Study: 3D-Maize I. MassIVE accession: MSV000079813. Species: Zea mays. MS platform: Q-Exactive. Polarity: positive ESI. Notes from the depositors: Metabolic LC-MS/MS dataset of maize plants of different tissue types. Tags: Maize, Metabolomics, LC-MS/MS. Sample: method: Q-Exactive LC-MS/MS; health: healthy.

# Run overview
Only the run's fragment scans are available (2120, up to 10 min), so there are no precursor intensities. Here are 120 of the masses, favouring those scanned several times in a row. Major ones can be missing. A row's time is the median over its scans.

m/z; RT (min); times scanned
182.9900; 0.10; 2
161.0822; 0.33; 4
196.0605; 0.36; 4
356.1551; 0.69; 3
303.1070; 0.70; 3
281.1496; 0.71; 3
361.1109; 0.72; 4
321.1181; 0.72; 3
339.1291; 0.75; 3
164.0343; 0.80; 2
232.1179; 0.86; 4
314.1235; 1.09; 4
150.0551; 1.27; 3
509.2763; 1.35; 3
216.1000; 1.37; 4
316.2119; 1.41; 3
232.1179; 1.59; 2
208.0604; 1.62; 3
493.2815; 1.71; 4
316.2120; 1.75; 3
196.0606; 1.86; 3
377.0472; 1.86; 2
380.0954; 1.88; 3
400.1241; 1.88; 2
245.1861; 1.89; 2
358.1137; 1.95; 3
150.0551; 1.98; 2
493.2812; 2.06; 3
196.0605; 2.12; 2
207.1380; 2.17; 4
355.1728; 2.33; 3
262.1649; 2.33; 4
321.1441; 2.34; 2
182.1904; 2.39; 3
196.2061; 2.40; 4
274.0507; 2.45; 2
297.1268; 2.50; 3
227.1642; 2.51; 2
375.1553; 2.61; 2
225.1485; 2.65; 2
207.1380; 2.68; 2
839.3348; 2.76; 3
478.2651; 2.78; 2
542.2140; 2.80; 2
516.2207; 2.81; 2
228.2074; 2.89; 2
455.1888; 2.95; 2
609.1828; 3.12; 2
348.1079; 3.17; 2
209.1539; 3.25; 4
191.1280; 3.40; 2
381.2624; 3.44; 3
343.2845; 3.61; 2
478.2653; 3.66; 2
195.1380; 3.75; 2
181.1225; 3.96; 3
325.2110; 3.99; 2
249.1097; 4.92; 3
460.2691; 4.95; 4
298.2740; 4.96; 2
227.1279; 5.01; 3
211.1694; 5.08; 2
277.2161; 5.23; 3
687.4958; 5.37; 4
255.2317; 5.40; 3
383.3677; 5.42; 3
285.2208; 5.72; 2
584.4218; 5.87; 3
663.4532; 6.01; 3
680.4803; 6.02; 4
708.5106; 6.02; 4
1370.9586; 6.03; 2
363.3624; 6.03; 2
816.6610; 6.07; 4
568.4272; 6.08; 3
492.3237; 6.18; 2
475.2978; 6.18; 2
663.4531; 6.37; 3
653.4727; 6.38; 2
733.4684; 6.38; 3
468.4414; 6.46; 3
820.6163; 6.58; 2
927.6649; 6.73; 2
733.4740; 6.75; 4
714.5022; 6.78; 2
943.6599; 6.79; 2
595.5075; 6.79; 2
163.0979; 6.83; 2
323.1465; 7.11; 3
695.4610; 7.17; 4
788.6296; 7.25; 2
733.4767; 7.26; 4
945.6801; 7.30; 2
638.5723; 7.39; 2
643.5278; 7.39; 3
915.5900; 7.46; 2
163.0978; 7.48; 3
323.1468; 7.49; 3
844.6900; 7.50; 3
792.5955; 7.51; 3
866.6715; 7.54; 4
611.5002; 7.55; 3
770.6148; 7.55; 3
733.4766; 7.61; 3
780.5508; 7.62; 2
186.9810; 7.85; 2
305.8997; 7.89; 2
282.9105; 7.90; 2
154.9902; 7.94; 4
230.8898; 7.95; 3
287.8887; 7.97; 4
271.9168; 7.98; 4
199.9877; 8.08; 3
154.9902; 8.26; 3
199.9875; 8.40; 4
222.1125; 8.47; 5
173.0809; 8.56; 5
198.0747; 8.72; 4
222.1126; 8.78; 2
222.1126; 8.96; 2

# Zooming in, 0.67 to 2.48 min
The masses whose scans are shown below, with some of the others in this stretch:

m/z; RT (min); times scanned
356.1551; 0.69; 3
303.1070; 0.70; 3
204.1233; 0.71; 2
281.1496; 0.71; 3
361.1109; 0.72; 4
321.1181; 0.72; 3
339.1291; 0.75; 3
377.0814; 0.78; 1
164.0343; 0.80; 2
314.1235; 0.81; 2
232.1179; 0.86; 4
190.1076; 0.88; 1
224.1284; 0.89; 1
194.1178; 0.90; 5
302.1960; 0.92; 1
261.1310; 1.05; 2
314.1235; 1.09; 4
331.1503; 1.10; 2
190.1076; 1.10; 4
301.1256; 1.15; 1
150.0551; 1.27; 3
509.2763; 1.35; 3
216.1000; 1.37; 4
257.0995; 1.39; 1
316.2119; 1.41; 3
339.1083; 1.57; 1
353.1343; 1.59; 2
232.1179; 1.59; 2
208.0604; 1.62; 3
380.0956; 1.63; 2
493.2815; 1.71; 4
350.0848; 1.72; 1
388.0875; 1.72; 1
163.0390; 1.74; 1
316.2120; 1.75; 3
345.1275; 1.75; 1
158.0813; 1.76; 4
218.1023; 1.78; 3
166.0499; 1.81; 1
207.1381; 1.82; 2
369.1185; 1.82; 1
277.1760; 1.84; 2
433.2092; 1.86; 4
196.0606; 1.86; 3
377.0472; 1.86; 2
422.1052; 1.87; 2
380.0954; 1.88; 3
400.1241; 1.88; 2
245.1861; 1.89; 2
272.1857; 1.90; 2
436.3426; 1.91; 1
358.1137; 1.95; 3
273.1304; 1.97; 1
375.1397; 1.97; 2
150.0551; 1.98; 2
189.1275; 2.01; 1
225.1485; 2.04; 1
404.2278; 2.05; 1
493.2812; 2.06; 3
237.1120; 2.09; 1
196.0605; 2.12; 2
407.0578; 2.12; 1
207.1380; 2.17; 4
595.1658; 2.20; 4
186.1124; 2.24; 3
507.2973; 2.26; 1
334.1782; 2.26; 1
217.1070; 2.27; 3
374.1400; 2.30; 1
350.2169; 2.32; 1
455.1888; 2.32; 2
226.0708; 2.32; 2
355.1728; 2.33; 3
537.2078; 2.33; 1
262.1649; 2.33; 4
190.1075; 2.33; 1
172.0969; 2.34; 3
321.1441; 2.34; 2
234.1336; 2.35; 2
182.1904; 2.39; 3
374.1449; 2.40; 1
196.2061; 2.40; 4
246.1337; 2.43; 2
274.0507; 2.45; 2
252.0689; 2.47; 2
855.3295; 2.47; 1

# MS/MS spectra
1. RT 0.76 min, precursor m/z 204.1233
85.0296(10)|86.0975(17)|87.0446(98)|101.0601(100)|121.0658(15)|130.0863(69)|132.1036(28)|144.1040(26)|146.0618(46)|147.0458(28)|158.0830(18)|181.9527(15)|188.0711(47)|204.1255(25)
Composition C9H18NO4+; not identified further. Confidence 0.95.
Annotated peaks: 204.1255 C9H18NO4+ precursor | 130.0863 C6H12NO2+ | 121.0658 C8H9O+ | 101.0601 C5H9O2+ | 87.0446 C4H7O2+ | 86.0975 C5H12N+ | 85.0296 C4H5O2+

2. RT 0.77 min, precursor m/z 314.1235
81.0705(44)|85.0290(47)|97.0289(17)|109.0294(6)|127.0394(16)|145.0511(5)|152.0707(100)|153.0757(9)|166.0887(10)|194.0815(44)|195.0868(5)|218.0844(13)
Likely formula C14H19NO7 ([M+H]+, ion C14H20NO7+). Confidence 0.91.
Ranked candidates for C14H19NO7 [M+H]+: O=C1C2CC=CCC2C(=O)N1C1OC(CO)C(O)C(O)C1O (in silico), p=0.20 | something else, p=0.80
Annotated peaks: 194.0815 C10H12NO3+ | 152.0707 C8H10NO2+ | 127.0394 C6H7O3+ | 109.0294 C6H5O2+ | 97.0289 C5H5O2+ | 85.0290 C4H5O2+ | 81.0705 C6H9+

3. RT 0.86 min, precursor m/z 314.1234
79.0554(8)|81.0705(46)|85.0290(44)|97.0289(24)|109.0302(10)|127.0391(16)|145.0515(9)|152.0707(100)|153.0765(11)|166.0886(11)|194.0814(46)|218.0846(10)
Likely formula C14H19NO7 ([M+H]+, ion C14H20NO7+). Confidence 0.91.
Ranked candidates for C14H19NO7 [M+H]+: O=C1C2CC=CCC2C(=O)N1C1OC(CO)C(O)C(O)C1O (in silico), p=0.20 | something else, p=0.80
Annotated peaks: 194.0814 C10H12NO3+ | 152.0707 C8H10NO2+ | 127.0391 C6H7O3+ | 97.0289 C5H5O2+ | 85.0290 C4H5O2+ | 81.0705 C6H9+ | 79.0554 C6H7+

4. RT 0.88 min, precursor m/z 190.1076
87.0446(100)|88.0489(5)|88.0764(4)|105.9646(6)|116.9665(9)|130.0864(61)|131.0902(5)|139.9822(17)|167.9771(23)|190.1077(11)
Composition C8H16NO4+; not identified further. Confidence 1.00. Likely class: Carboxylic acids and derivatives.
Annotated peaks: 190.1077 C8H16NO4+ precursor | 130.0864 C6H12NO2+ | 88.0764 C4H10NO+ | 87.0446 C4H7O2+

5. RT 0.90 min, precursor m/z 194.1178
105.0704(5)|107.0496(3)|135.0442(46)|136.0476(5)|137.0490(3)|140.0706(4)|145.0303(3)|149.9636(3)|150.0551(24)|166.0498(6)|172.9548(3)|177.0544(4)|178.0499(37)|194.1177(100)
Composition C11H16NO2+; not identified further. Confidence 0.98.
Annotated peaks: 194.1177 C11H16NO2+ precursor | 150.0551 C8H8NO2+ | 140.0706 C7H10NO2+ | 135.0442 C8H7O2+ | 107.0496 C7H7O+ | 105.0704 C8H9+

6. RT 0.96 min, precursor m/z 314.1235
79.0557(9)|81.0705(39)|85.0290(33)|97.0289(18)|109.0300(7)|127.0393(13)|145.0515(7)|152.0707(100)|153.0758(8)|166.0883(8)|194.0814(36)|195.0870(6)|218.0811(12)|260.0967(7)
Likely formula C14H19NO7 ([M+H]+, ion C14H20NO7+). Confidence 0.91.
Ranked candidates for C14H19NO7 [M+H]+: O=C1C2CC=CCC2C(=O)N1C1OC(CO)C(O)C(O)C1O (in silico), p=0.20 | something else, p=0.80
Annotated peaks: 218.0811 C12H12NO3+ | 194.0814 C10H12NO3+ | 152.0707 C8H10NO2+ | 127.0393 C6H7O3+ | 97.0289 C5H5O2+ | 85.0290 C4H5O2+ | 81.0705 C6H9+

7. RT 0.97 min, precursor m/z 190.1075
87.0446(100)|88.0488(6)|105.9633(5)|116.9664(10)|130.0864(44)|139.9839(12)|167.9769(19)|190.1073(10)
Composition C8H16NO4+; not identified further. Confidence 1.00. Likely class: Carboxylic acids and derivatives.
Annotated peaks: 190.1073 C8H16NO4+ precursor | 130.0864 C6H12NO2+ | 87.0446 C4H7O2+

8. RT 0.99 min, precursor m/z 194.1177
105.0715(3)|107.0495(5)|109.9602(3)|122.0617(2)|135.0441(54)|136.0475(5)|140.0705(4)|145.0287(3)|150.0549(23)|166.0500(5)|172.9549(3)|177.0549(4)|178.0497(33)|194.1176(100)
Composition C11H16NO2+; not identified further. Confidence 0.98.
Annotated peaks: 194.1176 C11H16NO2+ precursor | 150.0549 C8H8NO2+ | 140.0705 C7H10NO2+ | 135.0441 C8H7O2+ | 107.0495 C7H7O+

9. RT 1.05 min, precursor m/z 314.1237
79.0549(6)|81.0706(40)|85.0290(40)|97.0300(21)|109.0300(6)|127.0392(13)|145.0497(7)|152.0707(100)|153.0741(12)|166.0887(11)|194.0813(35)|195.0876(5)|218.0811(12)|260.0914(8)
Likely formula C14H19NO7 ([M+H]+, ion C14H20NO7+). Confidence 0.91.
Ranked candidates for C14H19NO7 [M+H]+: O=C1C2CC=CCC2C(=O)N1C1OC(CO)C(O)C(O)C1O (in silico), p=0.20 | something else, p=0.80
Annotated peaks: 260.0914 C14H14NO4+ | 218.0811 C12H12NO3+ | 194.0813 C10H12NO3+ | 152.0707 C8H10NO2+ | 145.0497 C6H9O4+ | 127.0392 C6H7O3+ | 85.0290 C4H5O2+ | 81.0706 C6H9+ | 79.0549 C6H7+

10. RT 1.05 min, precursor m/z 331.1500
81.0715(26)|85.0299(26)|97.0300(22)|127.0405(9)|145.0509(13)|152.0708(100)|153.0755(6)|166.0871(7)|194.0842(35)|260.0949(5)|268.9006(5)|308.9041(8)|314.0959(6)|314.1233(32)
Appears at about the same time as scan 6, and together they fit one molecule, C14H19NO7, as [M+H]+ there and [M+NH4]+ here. That would make the ion C14H23N2O7+.
Annotated peaks: 314.1233 C14H20NO7+ | 194.0842 C13H10N2+• | 166.0871 C9H12NO2+ | 152.0708 C8H10NO2+ | 145.0509 C6H9O4+

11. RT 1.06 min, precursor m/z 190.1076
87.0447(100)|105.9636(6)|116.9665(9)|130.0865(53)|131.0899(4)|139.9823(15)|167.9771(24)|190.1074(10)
Composition C8H16NO4+; not identified further. Confidence 1.00. Likely class: Carboxylic acids and derivatives.
Annotated peaks: 190.1074 C8H16NO4+ precursor | 130.0865 C6H12NO2+ | 87.0447 C4H7O2+

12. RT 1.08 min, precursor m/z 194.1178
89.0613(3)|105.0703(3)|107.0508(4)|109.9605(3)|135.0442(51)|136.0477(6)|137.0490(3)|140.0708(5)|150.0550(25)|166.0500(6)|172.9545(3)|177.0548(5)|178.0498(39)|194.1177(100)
Composition C11H16NO2+; not identified further. Confidence 0.98.
Annotated peaks: 194.1177 C11H16NO2+ precursor | 150.0550 C8H8NO2+ | 140.0708 C7H10NO2+ | 135.0442 C8H7O2+ | 105.0703 C8H9+

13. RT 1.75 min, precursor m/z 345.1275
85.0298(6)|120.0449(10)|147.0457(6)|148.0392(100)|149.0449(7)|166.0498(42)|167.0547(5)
Likely formula C14H17NO8 ([M+NH4]+, ion C14H21N2O8+). Confidence 0.87.
Ranked candidates for C14H17NO8 [M+NH4]+: HBOA + O-Hex, O=C1Nc2ccccc2OC1OC1OC(CO)C(O)C(O)C1O, p=0.23 | O=C1Oc2ccccc2NC1OC1OC(CO)C(O)C(O)C1O, p=0.07 | O=C1C(OC2OC(CO)C(O)C(O)C2O)c2ccccc2N1O (in silico), p=0.07 | something else, p=0.63
Annotated peaks: 166.0498 C8H8NO3+ | 148.0392 C8H6NO2+ | 120.0449 C7H6NO+

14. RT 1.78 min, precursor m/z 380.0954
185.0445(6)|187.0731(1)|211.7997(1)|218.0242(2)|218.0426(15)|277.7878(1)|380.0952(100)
Likely formula C15H19NO9 ([M+Na]+, ion C15H19NNaO9+). A better scan would help confirm this. Confidence 0.91.
Annotated peaks: 380.0952 C15H19NNaO9+ precursor | 218.0426 C9H9NNaO4+ | 187.0731 C10H12NaO2+ | 185.0445 C8H9O5+

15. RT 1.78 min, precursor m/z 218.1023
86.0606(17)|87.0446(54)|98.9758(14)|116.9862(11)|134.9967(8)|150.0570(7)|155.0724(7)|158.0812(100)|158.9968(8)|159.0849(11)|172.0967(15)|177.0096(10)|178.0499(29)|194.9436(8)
Likely formula C9H15NO5 ([M+H]+, ion C9H16NO5+). Confidence 0.82.
Annotated peaks: 172.0967 C8H14NO3+ | 158.0812 C7H12NO3+ | 87.0446 C4H7O2+ | 86.0606 C4H8NO+

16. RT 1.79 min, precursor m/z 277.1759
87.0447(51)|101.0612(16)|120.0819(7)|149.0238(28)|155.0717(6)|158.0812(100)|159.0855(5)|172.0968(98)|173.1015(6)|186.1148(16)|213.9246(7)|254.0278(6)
Ion formula probably C12H25N2O5+. A better scan would help confirm this. Confidence 0.88.
Annotated peaks: 186.1148 C12H14N2+• | 172.0968 C8H14NO3+ | 158.0812 C7H12NO3+ | 149.0238 C8H5O3+ | 120.0819 C8H10N+ | 87.0447 C4H7O2+

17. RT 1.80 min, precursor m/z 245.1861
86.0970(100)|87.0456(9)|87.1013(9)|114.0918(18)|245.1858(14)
Likely formula C12H24N2O3 ([M+H]+, ion C12H25N2O3+). Confidence 0.85. Likely class: Carboxylic acids and derivatives. A better scan would help confirm this.
Ranked candidates for C12H24N2O3 [M+H]+: Leucylleucine, CC(C)CC(N)C(=O)NC(CC(C)C)C(=O)O, p=0.17 | H-Leu-Ile-OH, CCC(C)C(NC(=O)C(N)CC(C)C)C(=O)O, p=0.04 | something else, p=0.79
Annotated peaks: 245.1858 C12H25N2O3+ precursor | 114.0918 C6H12NO+ | 86.0970 C5H12N+

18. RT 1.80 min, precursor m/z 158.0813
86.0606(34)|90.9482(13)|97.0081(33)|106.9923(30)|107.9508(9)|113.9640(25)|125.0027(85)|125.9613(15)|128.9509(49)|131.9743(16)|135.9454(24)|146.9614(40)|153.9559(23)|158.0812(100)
Composition C7H12NO3+; not identified further. This ion alone may not settle the call. Some main peaks are unassigned, so the spectrum may be mixed.

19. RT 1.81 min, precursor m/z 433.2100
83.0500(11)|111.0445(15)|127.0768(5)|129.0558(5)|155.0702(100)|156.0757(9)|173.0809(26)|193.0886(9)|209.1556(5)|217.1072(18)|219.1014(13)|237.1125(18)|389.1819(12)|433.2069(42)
By mass alone: 129.0558 C6H9O3+, 111.0445 C6H7O2+, 83.0500 C5H7O+.

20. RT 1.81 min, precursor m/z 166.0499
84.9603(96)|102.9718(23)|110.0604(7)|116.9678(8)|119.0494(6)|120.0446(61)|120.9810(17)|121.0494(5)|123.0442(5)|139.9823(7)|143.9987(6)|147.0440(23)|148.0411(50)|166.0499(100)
Ion formula probably C8H8NO3+.

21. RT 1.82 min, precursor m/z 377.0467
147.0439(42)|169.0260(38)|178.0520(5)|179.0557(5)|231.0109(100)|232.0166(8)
Tentatively O=C(O)CC(O)(C(=O)O)C(OC(=O)C=Cc1ccc(O)cc1)C(=O)O (C15H14O10, [M+Na]+). Confidence 0.61.
Ranked candidates for C15H14O10 [M+Na]+: O=C(O)CC(O)(C(=O)O)C(OC(=O)C=Cc1ccc(O)cc1)C(=O)O, p=0.61 | something else, p=0.39
Annotated peaks: 231.0109 C6H8NaO8+ | 169.0260 C9H6NaO2+ | 147.0439 C9H7O2+

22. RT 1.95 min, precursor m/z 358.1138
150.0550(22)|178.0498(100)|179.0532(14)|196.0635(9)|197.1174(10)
Elutes with scan 14, and together they fit one molecule, C15H19NO9, as [M+Na]+ there and [M+H]+ here. [M+H]+ of C15H19NO9; probably HMBOA + O-Hex, COc1ccc2c(c1)OC(OC1OC(CO)C(O)C(O)C1O)C(=O)N2 or a near isomer. Confidence 0.75.
Annotated peaks: 197.1174 C11H17O3+ | 178.0498 C9H8NO3+ | 150.0550 C8H8NO2+

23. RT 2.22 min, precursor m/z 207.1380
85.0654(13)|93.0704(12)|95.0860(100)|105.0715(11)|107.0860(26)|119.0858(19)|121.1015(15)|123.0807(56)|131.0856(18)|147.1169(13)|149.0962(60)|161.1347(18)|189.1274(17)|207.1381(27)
Composition C13H19O2+; not identified further. Confidence 1.00.
Annotated peaks: 207.1381 C13H19O2+ precursor | 189.1274 C13H17O+ | 149.0962 C10H13O+ | 147.1169 C11H15+ | 131.0856 C10H11+ | 123.0807 C8H11O+ | 121.1015 C9H13+ | 119.0858 C9H11+ | 107.0860 C8H11+ | 95.0860 C7H11+ | 93.0704 C7H9+ | 85.0654 C5H9O+

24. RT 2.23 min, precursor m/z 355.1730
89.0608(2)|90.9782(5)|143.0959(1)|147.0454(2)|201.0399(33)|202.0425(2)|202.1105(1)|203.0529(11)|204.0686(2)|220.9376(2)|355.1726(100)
Likely formula C16H28O7 ([M+Na]+, ion C16H28NaO7+). Confidence 0.91.
Annotated peaks: 355.1726 C16H28NaO7+ precursor | 203.0529 C6H12NaO6+ | 201.0399 C8H9O6+ | 147.0454 C9H7O2+ | 89.0608 C4H9O2+

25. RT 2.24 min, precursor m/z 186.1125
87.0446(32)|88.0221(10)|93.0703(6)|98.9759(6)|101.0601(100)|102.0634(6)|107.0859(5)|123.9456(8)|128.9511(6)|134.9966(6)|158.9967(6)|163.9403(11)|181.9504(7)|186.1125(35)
Composition C9H16NO3+; not identified further. Confidence 0.93.
Annotated peaks: 186.1125 C9H16NO3+ precursor | 107.0859 C8H11+ | 101.0601 C5H9O2+ | 93.0703 C7H9+ | 87.0446 C4H7O2+

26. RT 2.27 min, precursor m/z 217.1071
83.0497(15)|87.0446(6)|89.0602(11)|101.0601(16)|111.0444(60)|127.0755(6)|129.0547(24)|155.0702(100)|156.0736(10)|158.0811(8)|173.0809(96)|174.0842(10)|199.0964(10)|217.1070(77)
Composition C10H17O5+; not identified further. Confidence 0.99.
Annotated peaks: 217.1070 C10H17O5+ precursor | 199.0964 C10H15O4+ | 173.0809 C8H13O4+ | 155.0702 C8H11O3+ | 129.0547 C6H9O3+ | 127.0755 C7H11O2+ | 111.0444 C6H7O2+ | 101.0601 C5H9O2+ | 89.0602 C4H9O2+ | 87.0446 C4H7O2+ | 83.0497 C5H7O+

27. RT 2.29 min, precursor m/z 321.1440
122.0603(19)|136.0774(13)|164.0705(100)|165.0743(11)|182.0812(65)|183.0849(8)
Composition C16H21N2O5+; not identified further. Confidence 0.98.
Annotated peaks: 182.0812 C9H12NO3+ | 164.0705 C9H10NO2+ | 122.0603 C7H8NO+

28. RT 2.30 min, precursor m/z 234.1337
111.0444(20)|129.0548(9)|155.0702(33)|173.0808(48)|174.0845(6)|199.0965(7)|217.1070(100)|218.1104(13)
Composition C10H20NO5+; not identified further. Confidence 1.00.
Annotated peaks: 217.1070 C10H17O5+ | 199.0965 C10H15O4+ | 173.0808 C8H13O4+ | 155.0702 C8H11O3+ | 129.0548 C6H9O3+ | 111.0444 C6H7O2+

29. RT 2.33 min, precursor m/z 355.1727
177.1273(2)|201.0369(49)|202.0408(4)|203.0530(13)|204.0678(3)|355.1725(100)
Likely formula C16H28O7 ([M+Na]+, ion C16H28NaO7+). Confidence 0.95.
Annotated peaks: 355.1725 C16H28NaO7+ precursor | 203.0530 C6H12NaO6+ | 201.0369 C6H10NaO6+ | 177.1273 C12H17O+

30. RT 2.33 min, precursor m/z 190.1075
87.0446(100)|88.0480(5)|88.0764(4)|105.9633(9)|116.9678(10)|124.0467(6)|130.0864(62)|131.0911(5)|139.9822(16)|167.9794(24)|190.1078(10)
Composition C8H16NO4+; not identified further. Confidence 1.00. Likely class: Carboxylic acids and derivatives.
Annotated peaks: 190.1078 C8H16NO4+ precursor | 130.0864 C6H12NO2+ | 88.0764 C4H10NO+ | 87.0446 C4H7O2+

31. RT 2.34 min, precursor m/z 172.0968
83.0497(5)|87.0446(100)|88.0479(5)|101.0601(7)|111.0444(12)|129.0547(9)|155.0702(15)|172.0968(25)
Composition C8H14NO3+; not identified further. Confidence 0.99.
Annotated peaks: 172.0968 C8H14NO3+ precursor | 155.0702 C8H11O3+ | 129.0547 C6H9O3+ | 111.0444 C6H7O2+ | 101.0601 C5H9O2+ | 87.0446 C4H7O2+ | 83.0497 C5H7O+

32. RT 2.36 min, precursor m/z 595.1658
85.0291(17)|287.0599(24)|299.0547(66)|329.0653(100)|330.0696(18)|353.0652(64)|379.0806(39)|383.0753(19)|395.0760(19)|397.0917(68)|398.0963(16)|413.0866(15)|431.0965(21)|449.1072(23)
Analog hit: Neoeriocitrin | CC1OC(OC2C(Oc3cc(O)c4c(c3)OC(c3ccc(O)c(O)c3)CC4=O)OC(CO)C(O)C2O)C(O)C(O)C1O | [M+H-H2O]+ | delta +15.9949 | +O. That gives C27H31O15+. Probably an extra oxygen (hydroxylated or oxidized form); the site is not known. The link is tentative.
Annotated peaks: 449.1072 C21H21O11+ | 431.0965 C21H19O10+ | 413.0866 C21H17O9+ | 397.0917 C21H17O8+ | 353.0652 C19H13O7+ | 329.0653 C17H13O7+ | 299.0547 C16H11O6+ | 85.0291 C4H5O2+

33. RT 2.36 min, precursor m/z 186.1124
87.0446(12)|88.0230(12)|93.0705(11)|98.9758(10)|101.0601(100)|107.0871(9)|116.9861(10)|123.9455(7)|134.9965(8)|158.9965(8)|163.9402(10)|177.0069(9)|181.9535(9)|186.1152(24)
Composition C9H16NO3+; not identified further. Confidence 0.93.
Annotated peaks: 186.1152 C9H16NO3+ precursor | 101.0601 C5H9O2+ | 93.0705 C7H9+ | 87.0446 C4H7O2+

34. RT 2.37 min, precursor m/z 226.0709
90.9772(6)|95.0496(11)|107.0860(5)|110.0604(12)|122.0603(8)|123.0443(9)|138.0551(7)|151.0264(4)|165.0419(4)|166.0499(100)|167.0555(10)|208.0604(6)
Likely formula C10H11NO5 ([M+H]+, ion C10H12NO5+). Confidence 0.97.
Annotated peaks: 208.0604 C10H10NO4+ | 166.0499 C8H8NO3+ | 138.0551 C7H8NO2+ | 123.0443 C7H7O2+ | 122.0603 C7H8NO+ | 110.0604 C6H8NO+ | 107.0860 C8H11+ | 95.0496 C6H7O+

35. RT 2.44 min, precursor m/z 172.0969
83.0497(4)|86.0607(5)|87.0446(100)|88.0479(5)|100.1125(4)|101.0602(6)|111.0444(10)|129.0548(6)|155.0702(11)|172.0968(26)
Composition C8H14NO3+; not identified further. Confidence 0.99.
Annotated peaks: 172.0968 C8H14NO3+ precursor | 155.0702 C8H11O3+ | 129.0548 C6H9O3+ | 111.0444 C6H7O2+ | 101.0602 C5H9O2+ | 100.1125 C6H14N+ | 87.0446 C4H7O2+ | 86.0607 C4H8NO+ | 83.0497 C5H7O+

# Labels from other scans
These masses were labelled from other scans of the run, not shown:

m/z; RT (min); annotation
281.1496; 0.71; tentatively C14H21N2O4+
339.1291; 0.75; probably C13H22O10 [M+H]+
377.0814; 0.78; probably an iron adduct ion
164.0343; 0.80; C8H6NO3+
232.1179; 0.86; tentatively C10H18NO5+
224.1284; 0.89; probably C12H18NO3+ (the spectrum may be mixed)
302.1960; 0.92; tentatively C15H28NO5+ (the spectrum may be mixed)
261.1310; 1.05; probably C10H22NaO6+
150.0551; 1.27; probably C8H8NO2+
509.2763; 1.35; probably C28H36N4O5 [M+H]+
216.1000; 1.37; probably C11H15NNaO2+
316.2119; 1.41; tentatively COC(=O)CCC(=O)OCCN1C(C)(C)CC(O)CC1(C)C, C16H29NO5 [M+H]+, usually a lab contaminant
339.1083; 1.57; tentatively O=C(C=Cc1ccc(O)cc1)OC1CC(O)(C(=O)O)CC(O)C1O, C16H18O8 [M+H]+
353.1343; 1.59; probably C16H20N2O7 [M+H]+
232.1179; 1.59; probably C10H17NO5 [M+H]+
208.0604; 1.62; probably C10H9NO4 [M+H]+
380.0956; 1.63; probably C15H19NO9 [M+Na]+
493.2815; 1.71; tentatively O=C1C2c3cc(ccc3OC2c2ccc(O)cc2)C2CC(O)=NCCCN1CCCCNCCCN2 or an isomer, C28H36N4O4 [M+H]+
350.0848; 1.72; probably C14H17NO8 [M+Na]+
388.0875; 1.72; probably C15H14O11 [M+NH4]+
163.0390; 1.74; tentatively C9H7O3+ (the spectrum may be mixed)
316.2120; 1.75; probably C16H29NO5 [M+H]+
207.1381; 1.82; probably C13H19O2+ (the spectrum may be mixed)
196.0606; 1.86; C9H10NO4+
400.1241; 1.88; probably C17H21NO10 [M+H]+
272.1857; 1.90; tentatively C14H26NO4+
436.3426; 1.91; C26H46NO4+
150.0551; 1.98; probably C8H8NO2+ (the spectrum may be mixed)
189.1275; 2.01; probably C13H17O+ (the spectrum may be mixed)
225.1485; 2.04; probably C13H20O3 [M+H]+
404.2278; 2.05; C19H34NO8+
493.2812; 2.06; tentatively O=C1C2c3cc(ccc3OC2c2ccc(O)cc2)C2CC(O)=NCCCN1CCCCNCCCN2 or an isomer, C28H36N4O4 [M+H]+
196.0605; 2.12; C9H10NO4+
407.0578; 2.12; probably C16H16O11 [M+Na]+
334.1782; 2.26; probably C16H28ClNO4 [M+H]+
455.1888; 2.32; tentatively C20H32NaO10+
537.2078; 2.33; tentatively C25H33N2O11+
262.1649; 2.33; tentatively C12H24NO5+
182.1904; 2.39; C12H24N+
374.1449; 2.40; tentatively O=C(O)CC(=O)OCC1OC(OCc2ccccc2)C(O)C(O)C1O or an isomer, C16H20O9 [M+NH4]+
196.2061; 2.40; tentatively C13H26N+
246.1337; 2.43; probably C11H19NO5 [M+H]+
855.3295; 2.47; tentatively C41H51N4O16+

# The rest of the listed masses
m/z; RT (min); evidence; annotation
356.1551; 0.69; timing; probably [M+NH4]+ of the molecule that gives 339.1291 (C13H22O10)
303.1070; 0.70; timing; probably [M+H-2H2O]+ of the molecule that gives 339.1291 (C13H22O10)
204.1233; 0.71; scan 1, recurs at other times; C9H18NO4+ (perhaps background, or a peak's tail)
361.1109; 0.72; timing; probably [M+Na]+ of the molecule that gives 339.1291 (C13H22O10)
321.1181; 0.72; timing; probably [M+H-H2O]+ of the molecule that gives 339.1291 (C13H22O10)
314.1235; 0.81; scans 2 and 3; probably C14H19NO7 [M+H]+
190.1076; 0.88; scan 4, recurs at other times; C8H16NO4+ (perhaps background, or a peak's tail)
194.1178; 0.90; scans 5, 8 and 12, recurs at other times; C11H16NO2+ (perhaps background, or a peak's tail)
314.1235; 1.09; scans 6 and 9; probably C14H19NO7 [M+H]+
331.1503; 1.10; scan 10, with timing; probably [M+NH4]+ of the molecule that gives 314.1235 (C14H19NO7)
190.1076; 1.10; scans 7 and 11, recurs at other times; C8H16NO4+ (perhaps background, or a peak's tail)
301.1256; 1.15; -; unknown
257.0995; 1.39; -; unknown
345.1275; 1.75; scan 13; probably C14H17NO8 [M+NH4]+
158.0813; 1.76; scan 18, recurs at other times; probably C7H12NO3+ (the spectrum may be mixed) (perhaps background, or a peak's tail)
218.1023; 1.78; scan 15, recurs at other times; probably C9H15NO5 [M+H]+ (perhaps background, or a peak's tail)
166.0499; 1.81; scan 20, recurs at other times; tentatively C8H8NO3+ (perhaps background, or a peak's tail)
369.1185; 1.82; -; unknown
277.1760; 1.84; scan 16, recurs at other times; tentatively C12H25N2O5+ (perhaps background, or a peak's tail)
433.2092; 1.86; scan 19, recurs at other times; unknown (perhaps background, or a peak's tail)
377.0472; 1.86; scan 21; tentatively O=C(O)CC(O)(C(=O)O)C(OC(=O)C=Cc1ccc(O)cc1)C(=O)O, C15H14O10 [M+Na]+
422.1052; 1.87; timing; probably [M+Na]+ of the molecule that gives 400.1241 (C17H21NO10)
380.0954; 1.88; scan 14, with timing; probably [M+Na]+ of the molecule that gives 358.1137 (likely HMBOA + O-Hex or an isomer)
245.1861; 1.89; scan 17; probably C12H24N2O3 [M+H]+
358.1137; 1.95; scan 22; likely HMBOA + O-Hex or an isomer, C15H19NO9 [M+H]+
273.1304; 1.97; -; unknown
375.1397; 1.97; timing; probably [M+NH4]+ of the molecule that gives 358.1137 (likely HMBOA + O-Hex or an isomer)
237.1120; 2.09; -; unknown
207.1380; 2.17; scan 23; C13H19O2+
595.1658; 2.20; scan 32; C27H31O15+
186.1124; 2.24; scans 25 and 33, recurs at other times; C9H16NO3+ (perhaps background, or a peak's tail)
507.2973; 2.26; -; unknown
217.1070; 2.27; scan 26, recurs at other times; C10H17O5+ (perhaps background, or a peak's tail)
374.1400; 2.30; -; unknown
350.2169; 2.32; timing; probably [M+NH4]+ of the molecule that gives 355.1728 (C16H28O7)
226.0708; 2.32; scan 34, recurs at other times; probably C10H11NO5 [M+H]+ (perhaps background, or a peak's tail)
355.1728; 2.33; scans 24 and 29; probably C16H28O7 [M+Na]+
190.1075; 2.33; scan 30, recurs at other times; C8H16NO4+ (perhaps background, or a peak's tail)
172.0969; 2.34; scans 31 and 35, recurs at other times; C8H14NO3+ (perhaps background, or a peak's tail)
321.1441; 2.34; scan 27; C16H21N2O5+
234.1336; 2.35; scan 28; C10H20NO5+
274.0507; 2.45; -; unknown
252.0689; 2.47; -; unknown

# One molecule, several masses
- At 0.75 min, 5 masses probably come from one molecule, C13H22O10: 339.1291 [M+H]+, 361.1109 [M+Na]+, 356.1551 [M+NH4]+, 321.1181 [M+H-H2O]+ and 303.1070 [M+H-2H2O]+.
- At 1.09 min, 2 masses probably come from one molecule, C14H19NO7: 314.1235 [M+H]+ and 331.1503 [M+NH4]+.
- At 1.88 min, 2 masses probably come from one molecule, C17H21NO10: 400.1241 [M+H]+ and 422.1052 [M+Na]+.
- At 1.95 min, 3 masses probably come from one molecule, likely HMBOA + O-Hex or an isomer (C15H19NO9): 358.1137 [M+H]+, 380.0954 [M+Na]+ and 375.1397 [M+NH4]+.
- At 2.33 min, 2 masses probably come from one molecule, C16H28O7: 355.1728 [M+Na]+ and 350.2169 [M+NH4]+.